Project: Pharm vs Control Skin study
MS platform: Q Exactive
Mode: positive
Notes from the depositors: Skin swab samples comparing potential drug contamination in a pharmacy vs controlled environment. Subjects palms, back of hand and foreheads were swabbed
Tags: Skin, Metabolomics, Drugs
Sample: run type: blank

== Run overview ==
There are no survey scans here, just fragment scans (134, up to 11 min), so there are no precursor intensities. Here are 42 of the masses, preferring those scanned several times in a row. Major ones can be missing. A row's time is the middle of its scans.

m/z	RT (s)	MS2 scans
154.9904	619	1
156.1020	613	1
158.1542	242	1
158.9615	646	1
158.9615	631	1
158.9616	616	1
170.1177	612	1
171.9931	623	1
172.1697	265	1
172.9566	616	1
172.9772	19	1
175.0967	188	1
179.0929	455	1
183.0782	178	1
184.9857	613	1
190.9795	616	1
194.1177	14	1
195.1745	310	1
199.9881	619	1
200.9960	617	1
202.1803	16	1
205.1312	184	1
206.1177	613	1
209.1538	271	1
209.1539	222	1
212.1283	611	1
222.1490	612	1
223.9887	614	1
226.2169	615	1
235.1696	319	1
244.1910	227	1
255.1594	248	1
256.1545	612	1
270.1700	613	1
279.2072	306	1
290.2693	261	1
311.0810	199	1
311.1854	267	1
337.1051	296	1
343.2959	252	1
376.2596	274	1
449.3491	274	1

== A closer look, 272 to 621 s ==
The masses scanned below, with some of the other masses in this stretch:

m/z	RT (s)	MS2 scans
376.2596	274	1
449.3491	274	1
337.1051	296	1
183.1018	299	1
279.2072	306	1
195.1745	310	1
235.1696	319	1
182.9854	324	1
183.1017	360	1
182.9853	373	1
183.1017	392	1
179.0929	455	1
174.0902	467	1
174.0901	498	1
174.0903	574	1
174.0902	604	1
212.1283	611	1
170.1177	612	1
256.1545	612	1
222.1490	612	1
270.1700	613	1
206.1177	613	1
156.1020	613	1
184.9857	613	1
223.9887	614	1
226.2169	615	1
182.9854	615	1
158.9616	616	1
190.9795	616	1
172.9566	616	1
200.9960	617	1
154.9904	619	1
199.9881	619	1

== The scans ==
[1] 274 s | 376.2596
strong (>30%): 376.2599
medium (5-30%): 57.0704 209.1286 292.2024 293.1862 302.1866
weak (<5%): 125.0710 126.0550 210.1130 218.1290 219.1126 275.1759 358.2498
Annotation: [M+H]+ of C21H33N3O3, probably CC(C)(C)C(=O)Nc1cc(NC(=O)C(C)(C)C)cc(NC(=O)C(C)(C)C)c1. Estimated probability 0.75. Likely class: Benzene and substituted derivatives.
Possible structures for C21H33N3O3 [M+H]+ (probability):
  0.75 CC(C)(C)C(=O)Nc1cc(NC(=O)C(C)(C)C)cc(NC(=O)C(C)(C)C)c1
  0.25 something else
Fragment ions:
  m/z 376.2599 precursor
  m/z 358.2498 C21H32N3O2+ loss of H2O
  m/z 302.1866 C17H24N3O2+ loss of C4H10O
  m/z 293.1862 C16H25N2O3+ loss of C5H9N
  m/z 292.2024 C16H26N3O2+ loss of C5H8O
  m/z 275.1759 C16H23N2O2+ loss of C5H11NO
  m/z 219.1126 C12H15N2O2+ loss of C9H19NO
  m/z 218.1290 C12H16N3O+ loss of C9H18O2
  m/z 210.1130 C11H16NO3+ loss of C10H18N2
  m/z 209.1286 C11H17N2O2+ loss of C10H17NO
  m/z 126.0550 C6H8NO2+
  m/z 125.0710 C6H9N2O+
  m/z 57.0704 C4H9+

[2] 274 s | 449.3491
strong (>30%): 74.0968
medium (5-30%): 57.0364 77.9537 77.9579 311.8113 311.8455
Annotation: Small ions: 74.0968 C4H12N+. Formula candidates: C25H45N4O3+ 0.09. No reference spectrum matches.

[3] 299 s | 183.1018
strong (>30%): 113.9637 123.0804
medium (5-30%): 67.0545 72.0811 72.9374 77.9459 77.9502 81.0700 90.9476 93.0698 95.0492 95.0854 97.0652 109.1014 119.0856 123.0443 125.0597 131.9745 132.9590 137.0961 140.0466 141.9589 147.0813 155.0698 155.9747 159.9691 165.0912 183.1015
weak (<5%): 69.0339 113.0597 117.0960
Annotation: Ion C10H15O3+, likely [M+H]+ of C10H14O3; structure open. Some main peaks are unassigned, so the spectrum may be mixed.

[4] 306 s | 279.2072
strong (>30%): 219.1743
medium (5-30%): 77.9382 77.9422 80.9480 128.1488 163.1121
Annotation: Ion C16H27N2O2+, likely [M+H]+ of C16H26N2O2; structure open. Estimated probability 0.73. Likely class: Benzene and substituted derivatives. A better scan would help confirm this.
Possible structures for C16H26N2O2 [M+H]+ (probability):
  0.10 CN(Cc1cc(C(C)(C)C)c(O)c(C(C)(C)C)c1)N=O (in silico)
  0.08 (3,5-ditert-butyl-4-hydroxyphenyl)methylurea, CC(C)(C)c1cc(CNC(N)=O)cc(C(C)(C)C)c1O
  0.82 something else
Fragment ions:
  m/z 219.1743 C15H23O+ loss of CH4N2O
  m/z 163.1121 C11H15O+ loss of C5H12N2O

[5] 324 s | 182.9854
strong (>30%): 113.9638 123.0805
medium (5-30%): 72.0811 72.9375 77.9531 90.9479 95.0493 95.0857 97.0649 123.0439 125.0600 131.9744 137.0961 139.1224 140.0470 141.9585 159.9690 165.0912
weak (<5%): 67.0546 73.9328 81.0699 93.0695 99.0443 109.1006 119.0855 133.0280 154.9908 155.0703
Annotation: Likely inorganic or metal-containing ion. A better scan would help confirm this. Estimated probability 0.78.

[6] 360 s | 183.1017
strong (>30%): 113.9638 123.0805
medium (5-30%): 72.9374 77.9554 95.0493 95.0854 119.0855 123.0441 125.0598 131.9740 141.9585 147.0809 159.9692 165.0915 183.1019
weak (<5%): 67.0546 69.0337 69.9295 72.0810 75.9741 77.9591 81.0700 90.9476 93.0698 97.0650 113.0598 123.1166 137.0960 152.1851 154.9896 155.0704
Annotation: Ion C10H15O3+, likely [M+H]+ of C10H14O3; structure open. Some main peaks are unassigned, so the spectrum may be mixed.

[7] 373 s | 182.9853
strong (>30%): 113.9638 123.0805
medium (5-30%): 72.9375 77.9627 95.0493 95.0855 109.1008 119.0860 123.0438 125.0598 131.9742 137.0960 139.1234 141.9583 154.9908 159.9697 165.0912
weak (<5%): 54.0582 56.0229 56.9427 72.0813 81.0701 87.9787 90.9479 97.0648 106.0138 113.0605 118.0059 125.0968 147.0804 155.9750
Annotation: Likely inorganic or metal-containing ion. Estimated probability 0.80.

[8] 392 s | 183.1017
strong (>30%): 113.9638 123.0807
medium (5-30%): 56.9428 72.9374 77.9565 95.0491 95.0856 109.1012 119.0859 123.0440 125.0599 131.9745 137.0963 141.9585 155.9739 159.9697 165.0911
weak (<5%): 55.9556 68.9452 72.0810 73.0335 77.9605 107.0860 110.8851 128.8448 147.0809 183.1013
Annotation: Ion C10H15O3+, likely [M+H]+ of C10H14O3; structure open. Some main peaks are unassigned, so the spectrum may be mixed.

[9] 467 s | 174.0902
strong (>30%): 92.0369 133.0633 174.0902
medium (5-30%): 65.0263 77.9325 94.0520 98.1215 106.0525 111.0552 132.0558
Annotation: Small ions: 132.0558 C7H6N3+. No formula scored well. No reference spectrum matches.

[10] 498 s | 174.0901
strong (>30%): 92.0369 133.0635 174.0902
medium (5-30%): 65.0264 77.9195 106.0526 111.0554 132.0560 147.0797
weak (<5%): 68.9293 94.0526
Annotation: Neutral losses: HCN to 147.0797. Small ions: 132.0560 C7H6N3+. No formula scored well. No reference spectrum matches.

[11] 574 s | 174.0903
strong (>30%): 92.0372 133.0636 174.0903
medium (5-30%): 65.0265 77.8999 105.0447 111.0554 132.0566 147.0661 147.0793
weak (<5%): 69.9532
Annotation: Neutral losses: HCN to 147.0793. Small ions: 105.0447 C6H5N2+. No formula scored well. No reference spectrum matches.

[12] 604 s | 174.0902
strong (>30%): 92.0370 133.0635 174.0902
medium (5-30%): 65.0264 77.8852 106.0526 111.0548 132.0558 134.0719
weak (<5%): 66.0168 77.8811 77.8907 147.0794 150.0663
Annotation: Small ions: 134.0719 C7H8N3+, 132.0558 C7H6N3+. No formula scored well. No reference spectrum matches.

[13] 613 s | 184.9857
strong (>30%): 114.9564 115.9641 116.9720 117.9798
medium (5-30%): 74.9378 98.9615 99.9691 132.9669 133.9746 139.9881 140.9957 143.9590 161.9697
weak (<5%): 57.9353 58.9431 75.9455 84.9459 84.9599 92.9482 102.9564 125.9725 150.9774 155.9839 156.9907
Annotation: Likely inorganic or metal-containing ion. Estimated probability 0.80.

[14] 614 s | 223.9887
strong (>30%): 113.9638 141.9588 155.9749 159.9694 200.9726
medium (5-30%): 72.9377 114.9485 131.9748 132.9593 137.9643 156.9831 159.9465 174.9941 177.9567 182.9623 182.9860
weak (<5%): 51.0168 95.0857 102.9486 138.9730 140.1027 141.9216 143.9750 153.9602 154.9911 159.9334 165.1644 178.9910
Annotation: Likely inorganic or metal-containing ion. Estimated probability 0.80.

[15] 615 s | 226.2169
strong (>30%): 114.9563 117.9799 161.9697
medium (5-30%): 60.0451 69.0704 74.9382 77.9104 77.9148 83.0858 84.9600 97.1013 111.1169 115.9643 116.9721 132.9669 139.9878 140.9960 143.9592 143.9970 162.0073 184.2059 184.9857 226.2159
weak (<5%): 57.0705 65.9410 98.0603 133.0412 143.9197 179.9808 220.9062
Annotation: Tentative composition C14H28NO+. This spectrum alone may not be enough to confirm it. Some main peaks are unassigned, so the spectrum may be mixed.

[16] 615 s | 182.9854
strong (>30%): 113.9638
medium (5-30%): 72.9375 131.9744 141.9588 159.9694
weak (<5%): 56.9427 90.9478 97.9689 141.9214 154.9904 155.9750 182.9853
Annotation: Likely inorganic or metal-containing ion. Estimated probability 0.80.

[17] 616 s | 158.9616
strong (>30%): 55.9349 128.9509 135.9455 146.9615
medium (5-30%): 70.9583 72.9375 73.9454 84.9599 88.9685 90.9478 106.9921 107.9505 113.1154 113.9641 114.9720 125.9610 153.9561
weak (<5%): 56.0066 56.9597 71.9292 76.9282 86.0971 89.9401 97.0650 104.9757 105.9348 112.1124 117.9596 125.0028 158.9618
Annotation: Likely salt cluster ion. Estimated probability 0.80.

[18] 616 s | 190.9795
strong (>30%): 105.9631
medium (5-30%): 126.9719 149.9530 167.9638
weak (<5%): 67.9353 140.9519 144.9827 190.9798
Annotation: Likely inorganic or metal-containing ion. Estimated probability 0.80.

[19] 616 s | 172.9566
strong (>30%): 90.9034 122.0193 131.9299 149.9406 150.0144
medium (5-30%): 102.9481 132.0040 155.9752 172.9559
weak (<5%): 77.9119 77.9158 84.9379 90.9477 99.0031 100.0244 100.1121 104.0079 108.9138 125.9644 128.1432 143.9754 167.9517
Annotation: Likely iron adduct ion: FeC4H6N2Cl+. Estimated probability 0.97.

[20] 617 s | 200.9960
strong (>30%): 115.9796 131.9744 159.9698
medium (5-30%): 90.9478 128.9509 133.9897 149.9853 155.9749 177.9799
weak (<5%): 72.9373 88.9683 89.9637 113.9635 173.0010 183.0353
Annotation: Likely inorganic or metal-containing ion. Estimated probability 0.80.

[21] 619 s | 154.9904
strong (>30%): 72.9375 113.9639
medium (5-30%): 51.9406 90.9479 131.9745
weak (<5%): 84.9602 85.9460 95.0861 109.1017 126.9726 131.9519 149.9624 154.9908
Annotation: Likely inorganic or metal-containing ion. Estimated probability 0.80.

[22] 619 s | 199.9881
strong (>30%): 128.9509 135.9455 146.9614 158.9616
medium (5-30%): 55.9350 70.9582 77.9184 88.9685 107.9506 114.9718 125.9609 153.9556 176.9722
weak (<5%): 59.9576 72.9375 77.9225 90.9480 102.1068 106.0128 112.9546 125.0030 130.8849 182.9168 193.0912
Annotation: Likely inorganic or metal-containing ion. Estimated probability 0.80.

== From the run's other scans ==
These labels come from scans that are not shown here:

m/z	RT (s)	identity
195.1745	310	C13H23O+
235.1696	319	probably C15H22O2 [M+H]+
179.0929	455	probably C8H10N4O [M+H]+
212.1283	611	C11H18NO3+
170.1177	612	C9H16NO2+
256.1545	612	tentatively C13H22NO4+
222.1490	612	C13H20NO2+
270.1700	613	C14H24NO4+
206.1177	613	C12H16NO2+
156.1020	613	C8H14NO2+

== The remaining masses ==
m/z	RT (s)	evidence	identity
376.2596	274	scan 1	likely CC(C)(C)C(=O)Nc1cc(NC(=O)C(C)(C)C)cc(NC(=O)C(C)(C)C)c1, C21H33N3O3 [M+H]+, usually a lab contaminant
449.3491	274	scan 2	no label
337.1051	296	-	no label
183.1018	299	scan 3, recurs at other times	probably C10H14O3 [M+H]+ (the spectrum may be mixed) (perhaps background, or a peak's tail)
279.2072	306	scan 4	probably C16H26N2O2 [M+H]+
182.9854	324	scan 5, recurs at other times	probably an inorganic or metal-containing ion (perhaps background, or a peak's tail)
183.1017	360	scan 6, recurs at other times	probably C10H14O3 [M+H]+ (the spectrum may be mixed) (perhaps background, or a peak's tail)
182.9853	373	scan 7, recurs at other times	probably an inorganic or metal-containing ion (perhaps background, or a peak's tail)
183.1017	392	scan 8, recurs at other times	probably C10H14O3 [M+H]+ (the spectrum may be mixed) (perhaps background, or a peak's tail)
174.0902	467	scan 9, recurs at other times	no label (perhaps background, or a peak's tail)
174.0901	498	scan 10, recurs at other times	no label (perhaps background, or a peak's tail)
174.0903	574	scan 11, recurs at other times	no label (perhaps background, or a peak's tail)
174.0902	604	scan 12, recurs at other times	no label (perhaps background, or a peak's tail)
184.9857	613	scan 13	probably an inorganic or metal-containing ion
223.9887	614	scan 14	probably an inorganic or metal-containing ion
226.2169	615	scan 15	tentatively C14H28NO+ (the spectrum may be mixed)
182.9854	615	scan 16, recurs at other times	probably an inorganic or metal-containing ion (perhaps background, or a peak's tail)
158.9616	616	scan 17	probably a salt cluster ion
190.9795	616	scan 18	probably an inorganic or metal-containing ion
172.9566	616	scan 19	probably an iron adduct ion
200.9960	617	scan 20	probably an inorganic or metal-containing ion
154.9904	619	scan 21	probably an inorganic or metal-containing ion
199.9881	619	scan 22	probably an inorganic or metal-containing ion